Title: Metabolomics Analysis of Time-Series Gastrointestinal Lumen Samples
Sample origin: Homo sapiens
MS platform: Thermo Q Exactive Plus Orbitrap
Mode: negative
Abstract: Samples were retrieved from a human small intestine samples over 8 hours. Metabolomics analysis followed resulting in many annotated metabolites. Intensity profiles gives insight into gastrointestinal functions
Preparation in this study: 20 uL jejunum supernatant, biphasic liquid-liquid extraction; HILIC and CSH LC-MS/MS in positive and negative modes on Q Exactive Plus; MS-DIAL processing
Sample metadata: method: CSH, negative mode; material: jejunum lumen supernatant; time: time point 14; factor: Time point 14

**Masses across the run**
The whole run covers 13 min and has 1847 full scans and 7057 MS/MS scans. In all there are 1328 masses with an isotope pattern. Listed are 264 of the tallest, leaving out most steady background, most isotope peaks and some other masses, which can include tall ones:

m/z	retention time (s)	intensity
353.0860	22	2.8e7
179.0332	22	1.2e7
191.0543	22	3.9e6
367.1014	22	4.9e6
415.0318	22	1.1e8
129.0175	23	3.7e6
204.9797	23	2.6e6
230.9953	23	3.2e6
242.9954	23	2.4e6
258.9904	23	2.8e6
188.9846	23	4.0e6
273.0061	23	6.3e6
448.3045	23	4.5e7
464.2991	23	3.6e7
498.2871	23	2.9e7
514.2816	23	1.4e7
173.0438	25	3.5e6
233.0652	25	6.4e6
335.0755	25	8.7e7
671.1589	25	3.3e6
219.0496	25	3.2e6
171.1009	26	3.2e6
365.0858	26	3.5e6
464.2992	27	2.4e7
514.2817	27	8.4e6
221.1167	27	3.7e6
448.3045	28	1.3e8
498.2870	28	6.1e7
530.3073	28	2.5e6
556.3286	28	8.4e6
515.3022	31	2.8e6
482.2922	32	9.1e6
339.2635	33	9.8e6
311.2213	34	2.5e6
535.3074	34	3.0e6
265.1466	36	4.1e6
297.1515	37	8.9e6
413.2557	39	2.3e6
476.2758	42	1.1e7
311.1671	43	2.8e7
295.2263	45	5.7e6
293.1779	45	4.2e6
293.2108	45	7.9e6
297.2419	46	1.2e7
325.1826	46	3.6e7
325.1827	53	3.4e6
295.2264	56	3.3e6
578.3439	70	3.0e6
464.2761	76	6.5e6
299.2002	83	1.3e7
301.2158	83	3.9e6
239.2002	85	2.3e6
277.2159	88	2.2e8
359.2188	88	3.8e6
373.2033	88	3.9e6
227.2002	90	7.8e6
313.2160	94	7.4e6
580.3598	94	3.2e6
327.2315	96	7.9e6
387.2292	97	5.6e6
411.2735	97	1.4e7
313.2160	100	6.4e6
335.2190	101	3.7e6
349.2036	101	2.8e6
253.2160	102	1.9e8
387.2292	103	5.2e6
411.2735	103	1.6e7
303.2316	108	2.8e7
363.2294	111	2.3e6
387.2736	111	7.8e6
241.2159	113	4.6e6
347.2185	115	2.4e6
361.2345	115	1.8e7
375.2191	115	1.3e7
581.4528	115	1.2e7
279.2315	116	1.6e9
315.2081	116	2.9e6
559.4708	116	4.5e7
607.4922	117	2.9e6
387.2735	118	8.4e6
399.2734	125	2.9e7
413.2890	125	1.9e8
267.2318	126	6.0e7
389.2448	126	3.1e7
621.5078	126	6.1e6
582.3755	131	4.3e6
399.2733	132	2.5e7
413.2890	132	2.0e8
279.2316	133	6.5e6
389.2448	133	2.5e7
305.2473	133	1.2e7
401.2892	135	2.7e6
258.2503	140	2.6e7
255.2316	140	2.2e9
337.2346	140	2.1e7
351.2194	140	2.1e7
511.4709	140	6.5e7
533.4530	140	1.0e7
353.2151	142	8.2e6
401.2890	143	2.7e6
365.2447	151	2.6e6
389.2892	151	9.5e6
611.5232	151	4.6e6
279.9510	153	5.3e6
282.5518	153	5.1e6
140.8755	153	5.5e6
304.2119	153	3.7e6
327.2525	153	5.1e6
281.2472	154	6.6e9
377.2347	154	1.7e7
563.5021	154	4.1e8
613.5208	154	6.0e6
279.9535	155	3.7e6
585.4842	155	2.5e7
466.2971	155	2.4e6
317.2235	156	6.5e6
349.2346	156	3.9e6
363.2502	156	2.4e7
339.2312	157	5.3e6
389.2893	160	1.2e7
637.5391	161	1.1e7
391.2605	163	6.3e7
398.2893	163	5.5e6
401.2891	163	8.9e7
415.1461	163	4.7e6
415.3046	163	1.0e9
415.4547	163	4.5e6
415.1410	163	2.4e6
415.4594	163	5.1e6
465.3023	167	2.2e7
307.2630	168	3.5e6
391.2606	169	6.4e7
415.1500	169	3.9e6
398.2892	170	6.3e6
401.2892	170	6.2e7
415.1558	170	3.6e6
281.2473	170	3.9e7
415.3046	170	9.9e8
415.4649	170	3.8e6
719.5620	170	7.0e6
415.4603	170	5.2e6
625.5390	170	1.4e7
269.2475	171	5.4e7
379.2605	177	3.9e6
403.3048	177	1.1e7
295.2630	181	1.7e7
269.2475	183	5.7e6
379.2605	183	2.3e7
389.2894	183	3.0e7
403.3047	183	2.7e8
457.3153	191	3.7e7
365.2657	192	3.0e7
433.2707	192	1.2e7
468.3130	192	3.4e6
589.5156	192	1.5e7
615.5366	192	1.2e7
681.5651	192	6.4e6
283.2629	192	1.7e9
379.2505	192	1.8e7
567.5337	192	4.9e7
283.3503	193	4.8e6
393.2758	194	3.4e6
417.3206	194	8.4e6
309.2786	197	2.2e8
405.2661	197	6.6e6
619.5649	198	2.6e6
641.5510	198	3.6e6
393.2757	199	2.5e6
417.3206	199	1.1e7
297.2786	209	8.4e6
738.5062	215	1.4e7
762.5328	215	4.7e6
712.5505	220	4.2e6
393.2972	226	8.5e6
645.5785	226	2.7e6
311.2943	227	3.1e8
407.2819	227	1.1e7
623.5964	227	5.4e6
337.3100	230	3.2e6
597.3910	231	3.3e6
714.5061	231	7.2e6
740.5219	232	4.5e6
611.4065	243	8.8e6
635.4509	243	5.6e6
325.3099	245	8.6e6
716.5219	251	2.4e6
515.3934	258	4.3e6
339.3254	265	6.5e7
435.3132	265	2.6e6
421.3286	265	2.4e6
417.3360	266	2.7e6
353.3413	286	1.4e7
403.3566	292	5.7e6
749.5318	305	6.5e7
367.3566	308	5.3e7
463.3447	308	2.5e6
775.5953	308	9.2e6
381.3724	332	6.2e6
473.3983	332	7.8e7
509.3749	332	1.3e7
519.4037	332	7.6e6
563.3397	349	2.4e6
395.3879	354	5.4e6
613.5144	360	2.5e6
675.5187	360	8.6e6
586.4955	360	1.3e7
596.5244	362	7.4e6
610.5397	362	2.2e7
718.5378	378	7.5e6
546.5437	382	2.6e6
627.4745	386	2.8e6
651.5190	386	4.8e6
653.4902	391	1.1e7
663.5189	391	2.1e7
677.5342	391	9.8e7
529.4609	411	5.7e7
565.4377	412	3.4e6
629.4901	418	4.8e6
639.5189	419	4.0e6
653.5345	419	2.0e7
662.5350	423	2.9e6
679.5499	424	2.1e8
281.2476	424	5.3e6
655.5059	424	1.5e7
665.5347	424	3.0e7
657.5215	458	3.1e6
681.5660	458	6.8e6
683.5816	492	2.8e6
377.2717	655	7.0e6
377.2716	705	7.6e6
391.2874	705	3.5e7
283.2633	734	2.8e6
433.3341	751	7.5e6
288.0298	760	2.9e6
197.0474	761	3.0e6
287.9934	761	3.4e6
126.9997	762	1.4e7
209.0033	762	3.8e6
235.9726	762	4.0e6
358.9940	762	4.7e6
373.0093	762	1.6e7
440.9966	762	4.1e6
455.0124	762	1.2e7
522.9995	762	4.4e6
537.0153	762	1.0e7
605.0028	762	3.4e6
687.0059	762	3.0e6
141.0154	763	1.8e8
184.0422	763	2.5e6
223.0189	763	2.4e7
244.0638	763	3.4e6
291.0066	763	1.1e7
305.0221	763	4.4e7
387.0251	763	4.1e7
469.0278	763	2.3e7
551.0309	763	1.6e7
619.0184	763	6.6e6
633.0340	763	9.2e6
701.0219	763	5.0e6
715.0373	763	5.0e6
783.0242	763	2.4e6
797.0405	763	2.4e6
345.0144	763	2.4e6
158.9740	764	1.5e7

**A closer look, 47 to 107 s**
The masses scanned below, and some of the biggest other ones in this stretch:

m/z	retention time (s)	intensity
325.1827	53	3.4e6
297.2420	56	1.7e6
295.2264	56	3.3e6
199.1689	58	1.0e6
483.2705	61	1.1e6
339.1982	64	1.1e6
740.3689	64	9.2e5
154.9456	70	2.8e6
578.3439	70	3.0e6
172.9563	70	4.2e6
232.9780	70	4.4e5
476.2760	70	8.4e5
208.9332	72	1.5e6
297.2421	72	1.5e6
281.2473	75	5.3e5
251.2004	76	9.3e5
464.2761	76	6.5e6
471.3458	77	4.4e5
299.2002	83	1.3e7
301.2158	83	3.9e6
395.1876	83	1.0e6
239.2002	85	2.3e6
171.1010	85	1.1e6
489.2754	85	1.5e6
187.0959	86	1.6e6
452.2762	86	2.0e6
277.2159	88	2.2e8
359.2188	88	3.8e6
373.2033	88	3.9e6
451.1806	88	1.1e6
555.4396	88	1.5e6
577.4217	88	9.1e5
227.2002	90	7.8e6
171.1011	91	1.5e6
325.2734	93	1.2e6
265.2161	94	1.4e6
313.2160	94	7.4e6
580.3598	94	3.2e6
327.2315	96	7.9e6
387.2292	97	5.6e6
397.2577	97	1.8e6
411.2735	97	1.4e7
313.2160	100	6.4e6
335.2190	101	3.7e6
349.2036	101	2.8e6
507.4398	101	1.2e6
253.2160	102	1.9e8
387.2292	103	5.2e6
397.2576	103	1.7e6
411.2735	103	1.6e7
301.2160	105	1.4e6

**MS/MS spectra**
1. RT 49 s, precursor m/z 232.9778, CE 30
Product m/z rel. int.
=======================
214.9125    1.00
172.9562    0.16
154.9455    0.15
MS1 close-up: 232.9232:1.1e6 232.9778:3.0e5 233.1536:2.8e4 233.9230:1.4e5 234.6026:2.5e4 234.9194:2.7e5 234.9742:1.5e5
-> Reads as inorganic or metal-containing ion. The spectrum may be mixed.

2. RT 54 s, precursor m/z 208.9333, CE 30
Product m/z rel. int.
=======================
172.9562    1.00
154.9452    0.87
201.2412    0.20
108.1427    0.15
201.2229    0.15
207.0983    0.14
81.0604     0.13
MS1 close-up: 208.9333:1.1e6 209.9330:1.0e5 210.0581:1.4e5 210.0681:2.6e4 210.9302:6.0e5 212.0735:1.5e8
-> Best ion formula, uncertain: C7H4Cl3O-.
Peak assignments: m/z 172.9562 C7H3Cl2O- (loss of HCl)

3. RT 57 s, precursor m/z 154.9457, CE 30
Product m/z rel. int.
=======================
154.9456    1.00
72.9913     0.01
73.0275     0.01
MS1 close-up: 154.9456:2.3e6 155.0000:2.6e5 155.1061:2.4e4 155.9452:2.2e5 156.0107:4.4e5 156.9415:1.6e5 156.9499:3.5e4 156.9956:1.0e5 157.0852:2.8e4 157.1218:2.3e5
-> Best ion formula, uncertain: C7HCl2-. May be an in-source fragment.

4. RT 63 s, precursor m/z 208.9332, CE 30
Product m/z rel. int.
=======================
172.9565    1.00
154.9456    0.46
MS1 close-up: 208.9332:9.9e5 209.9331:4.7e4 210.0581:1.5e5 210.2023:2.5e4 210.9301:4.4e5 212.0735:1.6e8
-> The ion is C7H4Cl3O-. This scan alone may not settle the call.

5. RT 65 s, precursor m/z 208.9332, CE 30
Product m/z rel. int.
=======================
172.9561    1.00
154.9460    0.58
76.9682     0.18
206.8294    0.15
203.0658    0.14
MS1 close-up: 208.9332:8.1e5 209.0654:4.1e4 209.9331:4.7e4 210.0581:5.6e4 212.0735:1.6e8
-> The ion is C7H4Cl3O-. This scan alone may not settle the call.

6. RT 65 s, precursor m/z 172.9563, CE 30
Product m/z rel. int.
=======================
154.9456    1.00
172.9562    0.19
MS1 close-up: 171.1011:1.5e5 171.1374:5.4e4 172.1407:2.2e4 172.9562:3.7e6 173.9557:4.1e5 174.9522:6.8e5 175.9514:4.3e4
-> Best ion formula, uncertain: C7H3Cl2O-. May be an in-source fragment.

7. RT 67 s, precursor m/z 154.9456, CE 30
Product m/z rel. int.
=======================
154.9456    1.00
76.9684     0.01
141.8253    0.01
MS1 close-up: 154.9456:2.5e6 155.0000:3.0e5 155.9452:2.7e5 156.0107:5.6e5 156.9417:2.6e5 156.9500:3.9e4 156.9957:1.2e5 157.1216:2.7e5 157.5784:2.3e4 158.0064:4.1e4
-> Best ion formula, uncertain: C7HCl2-. May be an in-source fragment.

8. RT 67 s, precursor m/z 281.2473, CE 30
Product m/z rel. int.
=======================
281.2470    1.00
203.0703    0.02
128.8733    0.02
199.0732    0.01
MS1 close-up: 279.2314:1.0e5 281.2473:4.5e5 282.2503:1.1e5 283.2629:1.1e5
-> Best ion formula, uncertain: C18H33O2-.

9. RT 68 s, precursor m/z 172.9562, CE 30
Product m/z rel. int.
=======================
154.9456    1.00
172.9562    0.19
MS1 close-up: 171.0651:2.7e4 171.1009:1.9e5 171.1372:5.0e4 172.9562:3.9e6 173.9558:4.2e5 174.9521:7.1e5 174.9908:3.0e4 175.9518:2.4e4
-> Best ion formula, uncertain: C7H3Cl2O-. May be an in-source fragment.

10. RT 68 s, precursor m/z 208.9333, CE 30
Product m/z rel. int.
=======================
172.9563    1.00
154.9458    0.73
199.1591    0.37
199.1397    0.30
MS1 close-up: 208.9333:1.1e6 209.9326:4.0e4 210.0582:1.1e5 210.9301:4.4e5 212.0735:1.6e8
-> C7H4Cl3O-; most likely C7H5Cl3O as [M-H]-. No structure assigned. This scan alone may not settle the call.
Peak assignments: m/z 172.9563 C7H3Cl2O- (loss of HCl)

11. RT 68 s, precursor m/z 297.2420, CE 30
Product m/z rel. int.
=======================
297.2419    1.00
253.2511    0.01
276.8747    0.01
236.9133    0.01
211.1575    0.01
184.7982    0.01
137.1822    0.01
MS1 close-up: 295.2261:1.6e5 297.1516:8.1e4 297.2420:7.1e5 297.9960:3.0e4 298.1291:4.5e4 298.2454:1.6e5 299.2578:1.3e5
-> Best ion formula, uncertain: C18H33O3-.

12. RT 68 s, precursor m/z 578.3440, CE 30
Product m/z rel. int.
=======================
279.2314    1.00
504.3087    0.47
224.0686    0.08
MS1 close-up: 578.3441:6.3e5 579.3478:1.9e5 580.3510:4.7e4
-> Probably LPC 18:2, C26H50NO7P, as [M+CH3COO]-.
Peak assignments: m/z 224.0686 C7H15NO5P-; m/z 279.2314 C18H31O2-; m/z 504.3087 C25H47NO7P- (loss of C3H6O2)

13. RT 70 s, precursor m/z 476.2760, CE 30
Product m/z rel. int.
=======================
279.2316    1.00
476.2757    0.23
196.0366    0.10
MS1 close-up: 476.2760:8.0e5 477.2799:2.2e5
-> C23H43NO7P-; most likely C23H44NO7P as [M-H]-. No structure assigned. Class: Glycerophospholipids.
Peak assignments: m/z 196.0366 C5H11NO5P-; m/z 279.2316 C18H31O2-; m/z 476.2757 C23H43NO7P- (precursor)

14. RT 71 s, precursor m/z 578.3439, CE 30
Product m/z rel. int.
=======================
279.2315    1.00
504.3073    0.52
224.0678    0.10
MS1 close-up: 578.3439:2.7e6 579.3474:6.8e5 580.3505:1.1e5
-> Probably LPC 18:2, C26H50NO7P, as [M+CH3COO]-.
Peak assignments: m/z 224.0678 C7H15NO5P-; m/z 279.2315 C18H31O2-; m/z 504.3073 C25H47NO7P- (loss of C3H6O2)

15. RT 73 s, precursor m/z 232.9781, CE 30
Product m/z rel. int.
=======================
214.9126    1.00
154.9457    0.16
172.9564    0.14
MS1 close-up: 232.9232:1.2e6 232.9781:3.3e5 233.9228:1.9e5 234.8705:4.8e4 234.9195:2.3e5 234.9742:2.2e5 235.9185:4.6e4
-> Reads as inorganic or metal-containing ion. The spectrum may be mixed.

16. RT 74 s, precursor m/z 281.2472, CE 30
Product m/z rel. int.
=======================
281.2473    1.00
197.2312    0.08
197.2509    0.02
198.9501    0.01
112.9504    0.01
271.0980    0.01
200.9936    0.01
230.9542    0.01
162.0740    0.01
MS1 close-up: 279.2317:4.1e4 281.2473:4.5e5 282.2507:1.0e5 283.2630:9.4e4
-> Best ion formula, uncertain: C18H33O2-.

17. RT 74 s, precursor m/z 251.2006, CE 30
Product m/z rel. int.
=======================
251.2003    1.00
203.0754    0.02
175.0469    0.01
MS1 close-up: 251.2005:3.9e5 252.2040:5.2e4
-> The ion is C16H27O2-. This scan alone may not settle the call.

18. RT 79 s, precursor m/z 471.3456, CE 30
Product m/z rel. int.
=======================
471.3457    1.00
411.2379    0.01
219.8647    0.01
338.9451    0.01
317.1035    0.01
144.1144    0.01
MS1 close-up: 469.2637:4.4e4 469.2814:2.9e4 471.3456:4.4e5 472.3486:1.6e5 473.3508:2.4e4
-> Best ion formula, uncertain: C30H47O4-.

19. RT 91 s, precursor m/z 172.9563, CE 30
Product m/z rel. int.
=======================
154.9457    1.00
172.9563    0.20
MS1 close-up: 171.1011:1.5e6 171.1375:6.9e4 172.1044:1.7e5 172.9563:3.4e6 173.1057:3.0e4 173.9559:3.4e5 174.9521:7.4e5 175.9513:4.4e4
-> Best ion formula, uncertain: C7H3Cl2O-. May be an in-source fragment.

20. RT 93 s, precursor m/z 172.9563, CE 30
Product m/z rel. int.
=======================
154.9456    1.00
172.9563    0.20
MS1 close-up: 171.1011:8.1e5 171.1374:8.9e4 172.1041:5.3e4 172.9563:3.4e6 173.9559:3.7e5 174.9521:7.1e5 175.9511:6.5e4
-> Best ion formula, uncertain: C7H3Cl2O-. May be an in-source fragment.

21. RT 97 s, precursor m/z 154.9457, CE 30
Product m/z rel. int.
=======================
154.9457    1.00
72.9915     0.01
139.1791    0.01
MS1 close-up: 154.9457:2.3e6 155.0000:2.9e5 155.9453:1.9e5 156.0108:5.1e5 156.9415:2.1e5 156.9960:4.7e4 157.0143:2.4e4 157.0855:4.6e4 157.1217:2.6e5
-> Best ion formula, uncertain: C7HCl2-. May be an in-source fragment.

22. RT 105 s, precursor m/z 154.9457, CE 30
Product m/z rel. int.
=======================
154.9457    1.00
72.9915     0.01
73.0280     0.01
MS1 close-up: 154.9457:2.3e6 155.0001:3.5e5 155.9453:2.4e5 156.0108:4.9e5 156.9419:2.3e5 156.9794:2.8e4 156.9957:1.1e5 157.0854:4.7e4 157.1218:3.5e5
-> Reads as inorganic or metal-containing ion. This scan alone may not settle the call.

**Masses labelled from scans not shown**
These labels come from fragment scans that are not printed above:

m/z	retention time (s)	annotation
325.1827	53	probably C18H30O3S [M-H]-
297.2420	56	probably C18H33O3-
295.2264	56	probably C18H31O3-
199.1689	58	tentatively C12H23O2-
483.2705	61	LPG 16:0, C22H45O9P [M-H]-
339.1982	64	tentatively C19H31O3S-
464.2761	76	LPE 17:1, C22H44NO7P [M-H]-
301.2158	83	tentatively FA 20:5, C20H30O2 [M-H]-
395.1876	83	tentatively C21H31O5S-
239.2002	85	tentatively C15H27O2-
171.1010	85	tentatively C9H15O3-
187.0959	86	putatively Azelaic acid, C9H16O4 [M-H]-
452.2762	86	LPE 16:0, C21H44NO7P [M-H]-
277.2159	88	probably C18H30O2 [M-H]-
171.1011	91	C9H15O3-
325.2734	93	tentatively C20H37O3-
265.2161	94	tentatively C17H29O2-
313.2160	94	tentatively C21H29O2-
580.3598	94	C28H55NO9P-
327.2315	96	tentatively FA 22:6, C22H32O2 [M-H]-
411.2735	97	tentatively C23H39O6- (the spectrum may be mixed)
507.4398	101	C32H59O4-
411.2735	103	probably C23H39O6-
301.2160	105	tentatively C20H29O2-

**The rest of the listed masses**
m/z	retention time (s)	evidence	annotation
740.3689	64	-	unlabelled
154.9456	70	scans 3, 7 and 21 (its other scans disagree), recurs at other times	tentatively C7HCl2- (perhaps background, or a peak's tail)
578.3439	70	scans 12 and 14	likely LPC 18:2, C26H50NO7P [M+CH3COO]-
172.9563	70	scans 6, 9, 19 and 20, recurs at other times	tentatively C7H3Cl2O- (perhaps background, or a peak's tail)
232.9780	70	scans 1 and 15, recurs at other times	probably an inorganic or metal-containing ion (perhaps background, or a peak's tail)
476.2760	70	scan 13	probably C23H44NO7P [M-H]-
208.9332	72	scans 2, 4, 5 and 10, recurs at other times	probably C7H5Cl3O [M-H]- (perhaps background, or a peak's tail)
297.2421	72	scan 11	tentatively C18H33O3-
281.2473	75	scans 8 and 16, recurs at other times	tentatively C18H33O2- (perhaps background, or a peak's tail)
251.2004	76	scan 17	probably C16H27O2-
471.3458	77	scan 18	tentatively C30H47O4-
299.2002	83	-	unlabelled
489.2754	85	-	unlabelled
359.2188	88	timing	probably [M-H+CH3COONa]- of the molecule that gives 277.2159 (C18H30O2)
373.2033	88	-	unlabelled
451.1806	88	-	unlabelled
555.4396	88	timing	probably [2M-H]- of the molecule that gives 277.2159 (C18H30O2)
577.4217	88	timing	probably [2M+Na-2H]- of the molecule that gives 277.2159 (C18H30O2)
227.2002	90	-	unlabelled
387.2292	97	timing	probably [M+Cl]- of the molecule that gives 411.2735 (tentatively C21H36O4)
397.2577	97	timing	probably [M+HCOO]- of the molecule that gives 411.2735 (tentatively C21H36O4)
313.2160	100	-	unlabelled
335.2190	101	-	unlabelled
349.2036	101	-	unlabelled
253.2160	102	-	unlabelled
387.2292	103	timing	probably [M+Cl]- of the molecule that gives 411.2735 (C21H36O4)
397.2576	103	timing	probably [M+HCOO]- of the molecule that gives 411.2735 (C21H36O4)

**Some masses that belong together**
- At 88 s, 4 masses probably come from one molecule, C18H30O2: 277.2159 [M-H]-, 359.2188 [M-H+CH3COONa]-, 555.4396 [2M-H]- and 577.4217 [2M+Na-2H]-.
- At 97 s, 3 masses probably come from one molecule, C21H36O4: 411.2735 [M+CH3COO]-, 397.2577 [M+HCOO]- and 387.2292 [M+Cl]-.
- At 103 s, 3 masses probably come from one molecule, C21H36O4: 411.2735 [M+CH3COO]-, 397.2576 [M+HCOO]- and 387.2292 [M+Cl]-.